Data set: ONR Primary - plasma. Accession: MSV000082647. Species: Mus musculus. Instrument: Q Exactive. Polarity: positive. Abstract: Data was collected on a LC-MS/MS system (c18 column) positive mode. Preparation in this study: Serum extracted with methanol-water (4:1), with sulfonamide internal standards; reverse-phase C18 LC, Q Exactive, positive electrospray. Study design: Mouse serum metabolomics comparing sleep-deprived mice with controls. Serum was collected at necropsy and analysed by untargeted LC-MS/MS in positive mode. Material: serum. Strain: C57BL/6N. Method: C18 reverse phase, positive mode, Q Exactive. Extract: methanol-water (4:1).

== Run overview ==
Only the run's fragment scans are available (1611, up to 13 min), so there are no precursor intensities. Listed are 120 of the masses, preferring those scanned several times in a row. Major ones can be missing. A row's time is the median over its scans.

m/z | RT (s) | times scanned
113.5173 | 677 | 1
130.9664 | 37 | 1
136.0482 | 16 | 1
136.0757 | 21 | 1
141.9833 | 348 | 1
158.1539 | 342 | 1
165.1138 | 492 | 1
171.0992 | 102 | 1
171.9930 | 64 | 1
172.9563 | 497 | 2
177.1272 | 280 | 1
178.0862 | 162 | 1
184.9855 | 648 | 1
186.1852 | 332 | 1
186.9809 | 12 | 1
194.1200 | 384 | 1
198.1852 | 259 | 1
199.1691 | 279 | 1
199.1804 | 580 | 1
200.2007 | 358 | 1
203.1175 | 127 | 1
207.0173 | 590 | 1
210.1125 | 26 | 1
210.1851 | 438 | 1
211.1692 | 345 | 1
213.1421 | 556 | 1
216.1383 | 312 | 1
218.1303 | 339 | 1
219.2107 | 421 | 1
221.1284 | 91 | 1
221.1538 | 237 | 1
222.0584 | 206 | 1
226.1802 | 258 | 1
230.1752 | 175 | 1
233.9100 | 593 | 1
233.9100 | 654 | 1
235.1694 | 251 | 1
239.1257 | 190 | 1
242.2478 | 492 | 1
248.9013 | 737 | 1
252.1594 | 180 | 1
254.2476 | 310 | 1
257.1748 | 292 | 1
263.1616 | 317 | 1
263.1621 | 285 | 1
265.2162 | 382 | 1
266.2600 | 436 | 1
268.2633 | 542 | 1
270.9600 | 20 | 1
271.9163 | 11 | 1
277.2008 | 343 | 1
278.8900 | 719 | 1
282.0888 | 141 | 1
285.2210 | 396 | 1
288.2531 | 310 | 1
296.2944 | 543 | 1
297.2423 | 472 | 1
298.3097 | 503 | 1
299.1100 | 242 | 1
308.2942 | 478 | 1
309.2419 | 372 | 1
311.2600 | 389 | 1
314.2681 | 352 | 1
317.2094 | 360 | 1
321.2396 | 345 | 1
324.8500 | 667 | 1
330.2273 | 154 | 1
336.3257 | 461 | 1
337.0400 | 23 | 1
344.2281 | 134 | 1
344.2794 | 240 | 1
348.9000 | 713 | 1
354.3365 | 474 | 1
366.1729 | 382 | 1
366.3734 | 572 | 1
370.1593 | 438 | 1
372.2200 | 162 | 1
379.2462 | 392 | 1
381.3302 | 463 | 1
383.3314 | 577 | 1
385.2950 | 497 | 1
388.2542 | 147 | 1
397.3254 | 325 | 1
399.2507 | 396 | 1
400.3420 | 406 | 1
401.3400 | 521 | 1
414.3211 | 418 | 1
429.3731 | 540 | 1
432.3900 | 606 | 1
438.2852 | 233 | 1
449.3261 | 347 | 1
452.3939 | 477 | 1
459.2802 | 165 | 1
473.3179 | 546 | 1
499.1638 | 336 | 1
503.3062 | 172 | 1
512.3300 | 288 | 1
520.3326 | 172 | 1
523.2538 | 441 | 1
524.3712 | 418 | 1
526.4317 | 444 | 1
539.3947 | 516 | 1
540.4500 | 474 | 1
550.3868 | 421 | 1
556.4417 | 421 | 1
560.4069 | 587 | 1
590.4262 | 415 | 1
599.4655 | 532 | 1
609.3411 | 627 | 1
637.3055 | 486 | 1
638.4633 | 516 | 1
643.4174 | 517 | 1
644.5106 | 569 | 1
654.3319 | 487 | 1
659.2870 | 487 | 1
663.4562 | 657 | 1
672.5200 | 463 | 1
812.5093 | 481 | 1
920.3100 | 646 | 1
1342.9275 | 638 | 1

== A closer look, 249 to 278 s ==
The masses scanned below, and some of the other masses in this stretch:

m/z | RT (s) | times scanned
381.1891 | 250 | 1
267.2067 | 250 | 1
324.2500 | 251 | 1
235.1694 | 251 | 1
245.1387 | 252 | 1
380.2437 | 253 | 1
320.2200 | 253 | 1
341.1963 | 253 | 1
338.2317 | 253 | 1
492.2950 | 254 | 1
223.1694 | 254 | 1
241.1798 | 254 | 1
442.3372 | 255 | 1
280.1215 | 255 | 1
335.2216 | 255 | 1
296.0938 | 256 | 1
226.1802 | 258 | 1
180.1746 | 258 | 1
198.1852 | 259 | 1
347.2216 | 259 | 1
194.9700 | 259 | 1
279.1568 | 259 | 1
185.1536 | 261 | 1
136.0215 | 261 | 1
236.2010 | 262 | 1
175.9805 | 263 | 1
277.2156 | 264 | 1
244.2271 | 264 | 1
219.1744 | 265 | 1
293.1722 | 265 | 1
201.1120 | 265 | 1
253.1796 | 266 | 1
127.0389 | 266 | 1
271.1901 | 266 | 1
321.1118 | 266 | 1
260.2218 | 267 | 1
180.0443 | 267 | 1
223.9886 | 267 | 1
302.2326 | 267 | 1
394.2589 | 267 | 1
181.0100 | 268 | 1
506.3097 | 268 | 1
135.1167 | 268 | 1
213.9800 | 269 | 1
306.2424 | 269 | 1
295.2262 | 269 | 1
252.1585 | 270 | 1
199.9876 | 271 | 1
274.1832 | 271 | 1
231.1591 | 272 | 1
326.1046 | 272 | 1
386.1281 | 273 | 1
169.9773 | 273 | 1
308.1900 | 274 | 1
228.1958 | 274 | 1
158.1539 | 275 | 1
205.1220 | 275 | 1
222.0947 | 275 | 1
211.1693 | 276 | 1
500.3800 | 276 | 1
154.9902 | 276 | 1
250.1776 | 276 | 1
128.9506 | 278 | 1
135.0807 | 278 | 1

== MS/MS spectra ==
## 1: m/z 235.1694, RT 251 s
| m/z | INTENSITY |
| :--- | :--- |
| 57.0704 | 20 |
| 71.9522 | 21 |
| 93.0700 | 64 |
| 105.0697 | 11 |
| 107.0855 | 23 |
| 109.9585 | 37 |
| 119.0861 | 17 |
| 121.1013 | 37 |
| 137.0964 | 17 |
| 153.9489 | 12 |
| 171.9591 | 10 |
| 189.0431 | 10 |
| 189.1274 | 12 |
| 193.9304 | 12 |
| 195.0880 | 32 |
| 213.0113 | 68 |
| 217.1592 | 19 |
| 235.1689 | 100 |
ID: Ion formula C15H23O2+; adduct and structure open.
Peaks:
  57.0704 = C4H9+
  93.0700 = C7H9+
  105.0697 = C8H9+
  107.0855 = C8H11+
  119.0861 = C9H11+
  121.1013 = C9H13+
  137.0964 = C9H13O+
  189.1274 = C13H17O+
  217.1592 = C15H21O+
  235.1689 = C15H23O2+ (precursor)

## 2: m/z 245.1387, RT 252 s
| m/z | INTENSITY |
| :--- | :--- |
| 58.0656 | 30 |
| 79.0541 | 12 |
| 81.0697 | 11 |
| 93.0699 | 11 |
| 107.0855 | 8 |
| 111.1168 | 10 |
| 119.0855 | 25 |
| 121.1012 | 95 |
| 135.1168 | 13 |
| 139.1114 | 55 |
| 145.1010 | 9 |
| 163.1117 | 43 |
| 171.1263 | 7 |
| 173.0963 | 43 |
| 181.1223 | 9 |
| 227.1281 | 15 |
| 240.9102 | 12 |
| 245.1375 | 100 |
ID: C12H21O5+; most likely C12H20O5 as [M+H]+. No structure assigned.
Candidates for C12H20O5 [M+H]+, with the chance of each:
  Pandangolide 1a, CC1CCCCCC(O)C(=O)C(O)CC(=O)O1 0.09
  6-[5-(carboxymethyl)oxolan-2-yl]hexanoic acid, O=C(O)CCCCCC1CCC(CC(=O)O)O1 0.05
  O=C(O)CCCCCCCC1OC(=O)CC1O 0.03
  other 0.83
Peaks:
  79.0541 = C6H7+
  81.0697 = C6H9+
  93.0699 = C7H9+
  107.0855 = C8H11+
  111.1168 = C8H15+
  119.0855 = C9H11+
  121.1012 = C9H13+
  135.1168 = C10H15+
  139.1114 = C9H15O+
  145.1010 = C11H13+
  163.1117 = C11H15O+
  173.0963 = C12H13O+
  181.1223 = C11H17O2+
  227.1281 = C12H19O4+
  245.1375 = C12H21O5+ (precursor)

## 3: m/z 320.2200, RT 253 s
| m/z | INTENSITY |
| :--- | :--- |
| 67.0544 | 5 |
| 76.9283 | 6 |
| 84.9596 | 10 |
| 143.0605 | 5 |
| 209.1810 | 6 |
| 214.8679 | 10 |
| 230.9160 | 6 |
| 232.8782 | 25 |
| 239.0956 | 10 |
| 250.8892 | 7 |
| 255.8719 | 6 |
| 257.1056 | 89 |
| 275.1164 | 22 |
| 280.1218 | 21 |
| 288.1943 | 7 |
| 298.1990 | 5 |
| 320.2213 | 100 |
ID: Ion formula probably C17H31NNaO3+. This ion alone may not settle the call. Some main peaks are unassigned, so the spectrum may be mixed.

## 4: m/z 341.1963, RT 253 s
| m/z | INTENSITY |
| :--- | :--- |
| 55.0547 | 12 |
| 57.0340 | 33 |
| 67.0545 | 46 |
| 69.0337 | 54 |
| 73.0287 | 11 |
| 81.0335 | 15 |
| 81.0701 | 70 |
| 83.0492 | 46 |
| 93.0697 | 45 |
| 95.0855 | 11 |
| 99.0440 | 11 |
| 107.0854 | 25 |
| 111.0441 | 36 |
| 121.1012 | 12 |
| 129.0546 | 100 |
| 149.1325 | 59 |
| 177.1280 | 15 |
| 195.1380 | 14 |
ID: Ion formula probably C18H29O6+.
Peaks:
  55.0547 = C4H7+
  57.0340 = C3H5O+
  67.0545 = C5H7+
  69.0337 = C4H5O+
  73.0287 = C3H5O2+
  81.0335 = C5H5O+
  81.0701 = C6H9+
  83.0492 = C5H7O+
  93.0697 = C7H9+
  95.0855 = C7H11+
  99.0440 = C5H7O2+
  107.0854 = C8H11+
  111.0441 = C6H7O2+
  121.1012 = C9H13+
  129.0546 = C6H9O3+
  149.1325 = C11H17+
  177.1280 = C12H17O+
  195.1380 = C12H19O2+

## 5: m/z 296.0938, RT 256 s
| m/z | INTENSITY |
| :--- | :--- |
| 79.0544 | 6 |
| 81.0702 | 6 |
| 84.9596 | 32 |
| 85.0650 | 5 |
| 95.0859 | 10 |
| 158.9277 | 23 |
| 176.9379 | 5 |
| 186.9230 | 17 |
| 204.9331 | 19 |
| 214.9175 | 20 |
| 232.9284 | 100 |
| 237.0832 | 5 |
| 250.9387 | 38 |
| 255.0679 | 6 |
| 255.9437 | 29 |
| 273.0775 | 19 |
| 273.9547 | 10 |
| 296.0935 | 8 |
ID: Fragments with one fitting formula: 95.0859 C7H11+, 85.0650 C5H9O+, 81.0702 C6H9+, 79.0544 C6H7+.

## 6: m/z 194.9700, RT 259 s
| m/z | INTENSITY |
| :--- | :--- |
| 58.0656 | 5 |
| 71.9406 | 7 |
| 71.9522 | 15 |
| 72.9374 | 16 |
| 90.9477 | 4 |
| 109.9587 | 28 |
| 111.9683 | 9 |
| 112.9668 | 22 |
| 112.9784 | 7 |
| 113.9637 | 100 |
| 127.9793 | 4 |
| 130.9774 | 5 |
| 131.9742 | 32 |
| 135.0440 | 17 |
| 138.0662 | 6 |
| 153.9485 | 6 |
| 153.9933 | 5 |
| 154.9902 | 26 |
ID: Reads as inorganic or metal-containing ion.

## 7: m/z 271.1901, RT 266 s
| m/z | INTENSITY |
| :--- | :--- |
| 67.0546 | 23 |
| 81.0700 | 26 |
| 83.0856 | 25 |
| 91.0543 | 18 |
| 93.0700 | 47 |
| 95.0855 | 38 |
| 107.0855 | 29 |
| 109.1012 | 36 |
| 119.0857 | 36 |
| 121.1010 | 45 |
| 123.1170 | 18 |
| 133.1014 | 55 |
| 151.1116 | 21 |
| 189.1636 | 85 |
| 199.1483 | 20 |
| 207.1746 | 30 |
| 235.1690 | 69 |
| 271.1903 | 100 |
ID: C15H27O4+; most likely C15H26O4 as [M+H]+. No structure assigned. Likely class: Fatty Acyls.
Peaks:
  67.0546 = C5H7+
  81.0700 = C6H9+
  83.0856 = C6H11+
  91.0543 = C7H7+
  93.0700 = C7H9+
  95.0855 = C7H11+
  107.0855 = C8H11+
  109.1012 = C8H13+
  119.0857 = C9H11+
  121.1010 = C9H13+
  123.1170 = C9H15+
  133.1014 = C10H13+
  151.1116 = C10H15O+
  189.1636 = C14H21+
  199.1483 = C15H19+
  207.1746 = C14H23O+
  235.1690 = C15H23O2+
  271.1903 = C15H27O4+ (precursor)

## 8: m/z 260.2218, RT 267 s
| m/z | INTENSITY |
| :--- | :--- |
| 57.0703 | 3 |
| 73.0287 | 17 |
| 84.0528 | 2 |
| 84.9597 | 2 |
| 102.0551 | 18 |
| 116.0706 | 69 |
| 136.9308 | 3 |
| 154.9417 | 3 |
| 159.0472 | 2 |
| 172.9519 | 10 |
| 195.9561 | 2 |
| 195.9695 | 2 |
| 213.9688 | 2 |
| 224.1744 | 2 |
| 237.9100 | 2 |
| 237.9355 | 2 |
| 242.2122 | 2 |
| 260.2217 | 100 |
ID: C14H30NO3+; most likely C14H29NO3 as [M+H]+. No structure assigned. This scan alone may not settle the call.
Candidates for C14H29NO3 [M+H]+, with the chance of each:
  N,N-bis(2-hydroxyethyl)decanamide, CCCCCCCCCC(=O)N(CCO)CCO 0.37
  other 0.63
Peaks:
  57.0703 = C4H9+
  73.0287 = C3H5O2+
  102.0551 = C4H8NO2+
  116.0706 = C5H10NO2+
  260.2217 = C14H30NO3+ (precursor)

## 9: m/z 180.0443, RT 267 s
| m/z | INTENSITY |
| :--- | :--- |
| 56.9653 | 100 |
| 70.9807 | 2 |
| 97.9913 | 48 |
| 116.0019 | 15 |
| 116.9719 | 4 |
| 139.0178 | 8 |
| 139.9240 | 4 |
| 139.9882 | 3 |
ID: Reads as calcium adduct ion (CaC6H10N3O+).

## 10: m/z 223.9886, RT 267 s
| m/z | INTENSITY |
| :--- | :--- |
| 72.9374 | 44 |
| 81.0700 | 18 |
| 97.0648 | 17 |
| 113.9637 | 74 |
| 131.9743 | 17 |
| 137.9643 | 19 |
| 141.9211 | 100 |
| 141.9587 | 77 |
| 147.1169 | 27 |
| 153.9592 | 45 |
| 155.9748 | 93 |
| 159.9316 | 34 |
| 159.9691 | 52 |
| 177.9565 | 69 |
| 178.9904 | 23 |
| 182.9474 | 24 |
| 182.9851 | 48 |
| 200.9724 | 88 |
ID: Reads as inorganic or metal-containing ion.

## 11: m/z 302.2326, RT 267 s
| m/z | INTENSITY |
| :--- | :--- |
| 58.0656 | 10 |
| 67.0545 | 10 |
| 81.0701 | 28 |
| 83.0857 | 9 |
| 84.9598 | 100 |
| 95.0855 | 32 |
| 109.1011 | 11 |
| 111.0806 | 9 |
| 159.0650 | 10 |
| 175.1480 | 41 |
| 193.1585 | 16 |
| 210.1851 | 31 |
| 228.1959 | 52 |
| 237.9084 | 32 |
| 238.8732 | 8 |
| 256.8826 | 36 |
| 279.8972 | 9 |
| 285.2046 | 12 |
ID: Ion formula probably C16H32NO4+.
Peaks:
  58.0656 = C3H8N+
  67.0545 = C5H7+
  81.0701 = C6H9+
  83.0857 = C6H11+
  95.0855 = C7H11+
  109.1011 = C8H13+
  111.0806 = C7H11O+
  159.0650 = C7H11O4+
  175.1480 = C13H19+
  193.1585 = C13H21O+
  210.1851 = C13H24NO+
  228.1959 = C13H26NO2+

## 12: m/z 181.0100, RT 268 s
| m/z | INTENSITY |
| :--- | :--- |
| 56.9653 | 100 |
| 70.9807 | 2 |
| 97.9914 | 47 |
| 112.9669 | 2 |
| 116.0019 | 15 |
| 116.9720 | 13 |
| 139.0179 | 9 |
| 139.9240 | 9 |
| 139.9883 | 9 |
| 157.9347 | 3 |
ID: Reads as inorganic or metal-containing ion.

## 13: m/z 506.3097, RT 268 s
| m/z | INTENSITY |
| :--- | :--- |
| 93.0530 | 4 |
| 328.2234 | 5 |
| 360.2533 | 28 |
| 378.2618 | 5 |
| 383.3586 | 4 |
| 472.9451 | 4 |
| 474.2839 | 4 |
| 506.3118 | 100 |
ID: C28H44NO7+; most likely C28H43NO7 as [M+H]+. No structure assigned.
Peaks:
  360.2533 = C22H34NO3+
  474.2839 = C27H40NO6+
  506.3118 = C28H44NO7+ (precursor)

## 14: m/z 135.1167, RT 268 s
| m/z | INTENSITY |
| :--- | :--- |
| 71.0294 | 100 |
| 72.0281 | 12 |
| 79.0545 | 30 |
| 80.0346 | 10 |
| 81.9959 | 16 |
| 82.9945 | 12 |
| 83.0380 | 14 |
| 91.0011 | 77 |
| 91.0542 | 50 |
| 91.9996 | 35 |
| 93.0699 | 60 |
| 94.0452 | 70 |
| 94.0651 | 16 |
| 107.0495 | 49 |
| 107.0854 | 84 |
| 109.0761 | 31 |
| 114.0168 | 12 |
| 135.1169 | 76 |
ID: Ion formula C10H15+; adduct and structure open.

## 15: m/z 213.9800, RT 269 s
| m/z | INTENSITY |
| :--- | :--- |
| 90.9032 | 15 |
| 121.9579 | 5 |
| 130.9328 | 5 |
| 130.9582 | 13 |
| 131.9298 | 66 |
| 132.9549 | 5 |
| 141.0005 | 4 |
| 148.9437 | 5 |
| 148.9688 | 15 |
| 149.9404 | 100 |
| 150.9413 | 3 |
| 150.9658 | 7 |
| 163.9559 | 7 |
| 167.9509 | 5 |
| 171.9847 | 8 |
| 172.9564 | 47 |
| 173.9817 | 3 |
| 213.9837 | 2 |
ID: Reads as inorganic or metal-containing ion.

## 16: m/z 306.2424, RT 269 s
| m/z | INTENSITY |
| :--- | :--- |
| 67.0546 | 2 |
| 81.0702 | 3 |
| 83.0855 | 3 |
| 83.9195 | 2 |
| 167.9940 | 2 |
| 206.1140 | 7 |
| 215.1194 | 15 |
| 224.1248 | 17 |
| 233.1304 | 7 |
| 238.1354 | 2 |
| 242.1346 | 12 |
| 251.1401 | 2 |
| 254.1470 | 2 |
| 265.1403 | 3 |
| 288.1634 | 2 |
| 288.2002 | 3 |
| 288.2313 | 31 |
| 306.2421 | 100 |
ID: Ion formula probably C19H32NO2+.

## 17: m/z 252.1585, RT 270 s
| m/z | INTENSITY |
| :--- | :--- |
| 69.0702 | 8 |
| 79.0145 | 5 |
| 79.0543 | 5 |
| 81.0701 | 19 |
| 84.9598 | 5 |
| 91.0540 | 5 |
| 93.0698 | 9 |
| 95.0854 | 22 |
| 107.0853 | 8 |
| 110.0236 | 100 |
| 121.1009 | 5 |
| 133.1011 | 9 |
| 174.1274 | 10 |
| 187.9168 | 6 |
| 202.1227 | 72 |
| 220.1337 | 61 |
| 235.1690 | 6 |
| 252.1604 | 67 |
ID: Fragments with one fitting formula: 174.1274 C12H16N+, 133.1011 C10H13+, 121.1009 C9H13+, 110.0236 C5H4NO2+, 107.0853 C8H11+, 95.0854 C7H11+, 93.0698 C7H9+, 91.0540 C7H7+, 81.0701 C6H9+, 69.0702 C5H9+. Tentative formulas, best first: C14H22NO3+, score 0.44.

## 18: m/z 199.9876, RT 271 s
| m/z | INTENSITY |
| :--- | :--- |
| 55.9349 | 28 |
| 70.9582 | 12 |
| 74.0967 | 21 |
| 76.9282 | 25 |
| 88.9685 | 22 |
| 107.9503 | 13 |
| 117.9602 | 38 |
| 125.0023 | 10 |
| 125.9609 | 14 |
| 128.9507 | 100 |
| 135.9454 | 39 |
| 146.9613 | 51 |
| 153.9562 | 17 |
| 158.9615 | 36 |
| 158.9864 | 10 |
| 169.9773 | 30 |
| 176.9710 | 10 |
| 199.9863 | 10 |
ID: Reads as inorganic or metal-containing ion.

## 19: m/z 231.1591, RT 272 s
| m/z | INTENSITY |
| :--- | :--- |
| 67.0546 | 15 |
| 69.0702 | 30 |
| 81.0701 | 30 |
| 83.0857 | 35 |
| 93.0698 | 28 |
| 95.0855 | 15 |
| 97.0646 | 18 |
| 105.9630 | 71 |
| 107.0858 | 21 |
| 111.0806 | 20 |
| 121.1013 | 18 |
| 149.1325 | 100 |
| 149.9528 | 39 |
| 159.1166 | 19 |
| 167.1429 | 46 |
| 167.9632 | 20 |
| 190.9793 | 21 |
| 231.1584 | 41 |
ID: [M+H]+ of C12H22O4; a weak lead is Dodecanedioic acid, O=C(O)CCCCCCCCCCC(=O)O or something close to it. Likely class: Fatty Acyls.
Peaks:
  67.0546 = C5H7+
  69.0702 = C5H9+
  81.0701 = C6H9+
  83.0857 = C6H11+
  93.0698 = C7H9+
  95.0855 = C7H11+
  97.0646 = C6H9O+
  107.0858 = C8H11+
  111.0806 = C7H11O+
  121.1013 = C9H13+
  149.1325 = C11H17+
  159.1166 = C12H15+
  167.1429 = C11H19O+
  231.1584 = C12H23O4+ (precursor)

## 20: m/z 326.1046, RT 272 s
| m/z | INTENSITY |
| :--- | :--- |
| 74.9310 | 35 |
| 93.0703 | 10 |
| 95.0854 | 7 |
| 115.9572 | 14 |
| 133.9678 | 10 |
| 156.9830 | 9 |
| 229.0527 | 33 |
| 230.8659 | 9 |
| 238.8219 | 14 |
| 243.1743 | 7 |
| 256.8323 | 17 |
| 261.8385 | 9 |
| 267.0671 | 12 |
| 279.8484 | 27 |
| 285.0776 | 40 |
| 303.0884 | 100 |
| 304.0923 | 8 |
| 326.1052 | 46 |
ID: Fragments with one fitting formula: 95.0854 C7H11+, 93.0703 C7H9+.

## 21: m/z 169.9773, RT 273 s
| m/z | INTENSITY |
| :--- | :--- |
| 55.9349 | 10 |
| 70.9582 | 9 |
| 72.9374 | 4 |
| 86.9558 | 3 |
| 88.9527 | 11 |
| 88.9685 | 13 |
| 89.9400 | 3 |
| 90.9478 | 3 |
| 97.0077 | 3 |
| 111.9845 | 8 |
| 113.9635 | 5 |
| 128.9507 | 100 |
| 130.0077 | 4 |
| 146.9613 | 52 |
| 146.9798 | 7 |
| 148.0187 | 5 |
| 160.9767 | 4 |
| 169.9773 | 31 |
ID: Reads as inorganic or metal-containing ion.

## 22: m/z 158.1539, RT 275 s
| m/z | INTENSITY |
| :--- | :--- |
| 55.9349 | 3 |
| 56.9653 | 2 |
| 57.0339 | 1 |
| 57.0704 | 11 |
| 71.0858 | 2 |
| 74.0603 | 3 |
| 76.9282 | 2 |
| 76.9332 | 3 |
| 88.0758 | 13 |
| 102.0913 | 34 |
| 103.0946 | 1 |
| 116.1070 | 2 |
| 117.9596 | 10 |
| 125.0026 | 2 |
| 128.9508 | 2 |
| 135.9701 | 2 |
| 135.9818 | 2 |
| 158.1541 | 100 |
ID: C9H20NO+; most likely C9H19NO as [M+H]+. No structure assigned. This scan alone may not settle the call.
Candidates for C9H19NO [M+H]+, with the chance of each:
  Nonanamide, CCCCCCCCC(N)=O 0.29
  N-butylpentanamide, CCCCNC(=O)CCCC 0.14
  other 0.57
Peaks:
  57.0704 = C4H9+
  71.0858 = C5H11+
  74.0603 = C3H8NO+
  88.0758 = C4H10NO+
  102.0913 = C5H12NO+
  116.1070 = C6H14NO+
  158.1541 = C9H20NO+ (precursor)

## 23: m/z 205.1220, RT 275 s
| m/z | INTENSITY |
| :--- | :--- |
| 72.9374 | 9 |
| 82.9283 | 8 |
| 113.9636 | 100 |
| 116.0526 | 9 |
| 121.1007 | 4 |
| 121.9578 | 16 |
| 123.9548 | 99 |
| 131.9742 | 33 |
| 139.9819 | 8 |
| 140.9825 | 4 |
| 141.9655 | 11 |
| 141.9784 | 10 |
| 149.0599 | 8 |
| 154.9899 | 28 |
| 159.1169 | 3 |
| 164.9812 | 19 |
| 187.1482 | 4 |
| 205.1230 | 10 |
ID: Ion formula C13H17O2+; adduct and structure open. Possibly formed in the source. Some main peaks are unassigned, so the spectrum may be mixed.

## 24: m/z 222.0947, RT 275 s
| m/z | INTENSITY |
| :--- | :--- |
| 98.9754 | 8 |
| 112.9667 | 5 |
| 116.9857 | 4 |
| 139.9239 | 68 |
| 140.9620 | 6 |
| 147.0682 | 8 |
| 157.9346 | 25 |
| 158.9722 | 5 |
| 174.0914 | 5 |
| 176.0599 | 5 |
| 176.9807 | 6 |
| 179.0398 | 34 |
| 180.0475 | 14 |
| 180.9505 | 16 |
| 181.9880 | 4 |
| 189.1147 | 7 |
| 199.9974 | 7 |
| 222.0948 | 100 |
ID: Ion formula probably C12H16NOS+. The call may need more than this one scan.

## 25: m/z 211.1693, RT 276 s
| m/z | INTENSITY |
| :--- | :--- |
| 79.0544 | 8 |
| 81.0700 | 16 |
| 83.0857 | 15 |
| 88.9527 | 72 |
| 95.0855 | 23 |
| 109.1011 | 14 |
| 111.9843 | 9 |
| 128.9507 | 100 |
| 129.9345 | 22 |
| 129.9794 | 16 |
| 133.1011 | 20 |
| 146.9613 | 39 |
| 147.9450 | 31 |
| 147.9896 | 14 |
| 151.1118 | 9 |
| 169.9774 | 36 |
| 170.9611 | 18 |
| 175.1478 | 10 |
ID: Ion formula probably C13H23O2+. Some main peaks are unassigned, so the spectrum may be mixed.

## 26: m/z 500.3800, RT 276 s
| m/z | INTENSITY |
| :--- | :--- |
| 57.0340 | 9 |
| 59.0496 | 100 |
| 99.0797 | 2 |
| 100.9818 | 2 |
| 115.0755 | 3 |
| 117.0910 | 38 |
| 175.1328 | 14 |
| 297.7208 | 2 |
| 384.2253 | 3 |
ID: [M+NH4]+ of C24H50O9, probably PPG (8), CC(O)COC(C)COC(C)COC(C)COC(C)COC(C)COC(C)COC(C)CO. Likely class: Organooxygen compounds.
Candidates for C24H50O9 [M+NH4]+, with the chance of each:
  PPG (8), CC(O)COC(C)COC(C)COC(C)COC(C)COC(C)COC(C)COC(C)CO 0.72
  CC(O)COC(C)COC(C)COC(C)COCC(C)OCC(C)OCC(C)OCC(C)O 0.06
  other 0.22
Peaks:
  57.0340 = C3H5O+
  59.0496 = C3H7O+
  117.0910 = C6H13O2+
  175.1328 = C9H19O3+

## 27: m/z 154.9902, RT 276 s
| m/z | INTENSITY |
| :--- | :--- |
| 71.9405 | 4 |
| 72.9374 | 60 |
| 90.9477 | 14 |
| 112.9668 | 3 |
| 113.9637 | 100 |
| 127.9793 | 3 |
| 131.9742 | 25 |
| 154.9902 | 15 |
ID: Reads as inorganic or metal-containing ion.

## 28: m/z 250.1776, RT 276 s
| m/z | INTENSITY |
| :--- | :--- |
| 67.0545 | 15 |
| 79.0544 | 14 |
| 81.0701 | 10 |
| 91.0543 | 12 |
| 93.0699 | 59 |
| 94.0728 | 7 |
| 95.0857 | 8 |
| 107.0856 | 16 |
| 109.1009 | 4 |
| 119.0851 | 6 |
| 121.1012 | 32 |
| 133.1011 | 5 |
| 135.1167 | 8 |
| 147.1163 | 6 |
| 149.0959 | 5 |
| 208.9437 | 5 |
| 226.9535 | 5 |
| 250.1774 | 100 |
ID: [M+Na]+ of C13H25NO2; a weak lead is 13-aminotridec-8-enoic acid, NCCCCC=CCCCCCCC(=O)O or something close to it. Likely class: Fatty Acyls. This ion alone may not settle the call.
Peaks:
  67.0545 = C5H7+
  79.0544 = C6H7+
  81.0701 = C6H9+
  91.0543 = C7H7+
  93.0699 = C7H9+
  95.0857 = C7H11+
  107.0856 = C8H11+
  109.1009 = C8H13+
  119.0851 = C9H11+
  121.1012 = C9H13+
  133.1011 = C10H13+
  135.1167 = C10H15+
  147.1163 = C11H15+
  149.0959 = C10H13O+
  250.1774 = C13H25NNaO2+ (precursor)

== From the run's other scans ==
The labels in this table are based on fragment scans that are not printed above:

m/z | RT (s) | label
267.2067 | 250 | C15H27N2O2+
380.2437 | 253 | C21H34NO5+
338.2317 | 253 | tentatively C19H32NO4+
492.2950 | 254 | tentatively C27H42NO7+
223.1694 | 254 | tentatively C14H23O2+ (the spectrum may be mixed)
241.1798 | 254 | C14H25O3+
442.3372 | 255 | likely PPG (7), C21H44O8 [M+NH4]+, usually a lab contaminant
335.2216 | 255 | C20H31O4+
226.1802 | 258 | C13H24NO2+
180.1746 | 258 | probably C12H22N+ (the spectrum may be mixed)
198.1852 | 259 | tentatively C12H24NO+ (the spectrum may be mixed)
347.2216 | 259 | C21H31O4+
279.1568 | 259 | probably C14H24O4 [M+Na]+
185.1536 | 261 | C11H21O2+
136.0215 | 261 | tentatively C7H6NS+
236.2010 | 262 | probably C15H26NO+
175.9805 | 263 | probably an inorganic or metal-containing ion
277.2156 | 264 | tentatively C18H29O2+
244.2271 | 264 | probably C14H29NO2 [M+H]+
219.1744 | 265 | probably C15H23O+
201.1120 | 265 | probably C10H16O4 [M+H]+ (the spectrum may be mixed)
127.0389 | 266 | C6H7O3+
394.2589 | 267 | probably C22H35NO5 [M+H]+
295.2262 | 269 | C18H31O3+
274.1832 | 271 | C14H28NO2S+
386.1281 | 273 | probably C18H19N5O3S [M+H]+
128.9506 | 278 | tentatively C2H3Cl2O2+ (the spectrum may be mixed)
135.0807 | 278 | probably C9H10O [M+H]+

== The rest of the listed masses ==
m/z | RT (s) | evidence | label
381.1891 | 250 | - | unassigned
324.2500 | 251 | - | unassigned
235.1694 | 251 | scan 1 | C15H23O2+
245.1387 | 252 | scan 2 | probably C12H20O5 [M+H]+
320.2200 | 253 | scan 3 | tentatively C17H31NNaO3+ (the spectrum may be mixed)
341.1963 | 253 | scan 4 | tentatively C18H29O6+
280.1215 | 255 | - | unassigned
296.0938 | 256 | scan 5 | unassigned
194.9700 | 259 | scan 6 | probably an inorganic or metal-containing ion
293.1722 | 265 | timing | probably [M+Na]+ of the molecule that gives 271.1901 (C15H26O4)
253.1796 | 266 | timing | probably [M+H-H2O]+ of the molecule that gives 271.1901 (C15H26O4)
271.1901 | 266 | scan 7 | probably C15H26O4 [M+H]+
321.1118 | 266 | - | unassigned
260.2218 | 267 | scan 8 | probably C14H29NO3 [M+H]+
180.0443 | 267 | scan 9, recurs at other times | probably a calcium adduct ion (perhaps background, or a peak's tail)
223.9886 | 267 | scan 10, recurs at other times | probably an inorganic or metal-containing ion (perhaps background, or a peak's tail)
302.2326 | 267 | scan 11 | tentatively C16H32NO4+
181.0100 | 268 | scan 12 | probably an inorganic or metal-containing ion
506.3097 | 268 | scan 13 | probably C28H43NO7 [M+H]+
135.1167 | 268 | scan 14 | probably C10H15+
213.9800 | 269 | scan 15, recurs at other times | probably an inorganic or metal-containing ion (perhaps background, or a peak's tail)
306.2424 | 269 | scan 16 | tentatively C19H32NO2+
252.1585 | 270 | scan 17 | unassigned
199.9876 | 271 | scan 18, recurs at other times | probably an inorganic or metal-containing ion (perhaps background, or a peak's tail)
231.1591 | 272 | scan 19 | tentatively Dodecanedioic acid or an isomer, C12H22O4 [M+H]+
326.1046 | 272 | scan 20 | unassigned
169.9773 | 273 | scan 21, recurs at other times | probably an inorganic or metal-containing ion (perhaps background, or a peak's tail)
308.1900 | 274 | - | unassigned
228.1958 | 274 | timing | probably [M+H]+ of the molecule that gives 250.1776 (tentatively 13-aminotridec-8-enoic acid or an isomer)
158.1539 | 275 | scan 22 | probably C9H19NO [M+H]+
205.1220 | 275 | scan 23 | probably C13H17O2+ (the spectrum may be mixed)
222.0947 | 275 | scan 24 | tentatively C12H16NOS+
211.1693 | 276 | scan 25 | tentatively C13H23O2+ (the spectrum may be mixed)
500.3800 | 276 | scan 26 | likely PPG (8), C24H50O9 [M+NH4]+, usually a lab contaminant
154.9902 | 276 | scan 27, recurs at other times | probably an inorganic or metal-containing ion (perhaps background, or a peak's tail)
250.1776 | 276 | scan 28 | tentatively 13-aminotridec-8-enoic acid or an isomer, C13H25NO2 [M+Na]+

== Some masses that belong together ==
- At 266 s, 3 masses probably come from one molecule, C15H26O4: 271.1901 [M+H]+, 293.1722 [M+Na]+ and 253.1796 [M+H-H2O]+.
- At 276 s, 2 masses probably come from one molecule, tentatively 13-aminotridec-8-enoic acid or an isomer (C13H25NO2): 250.1776 [M+Na]+ and 228.1958 [M+H]+.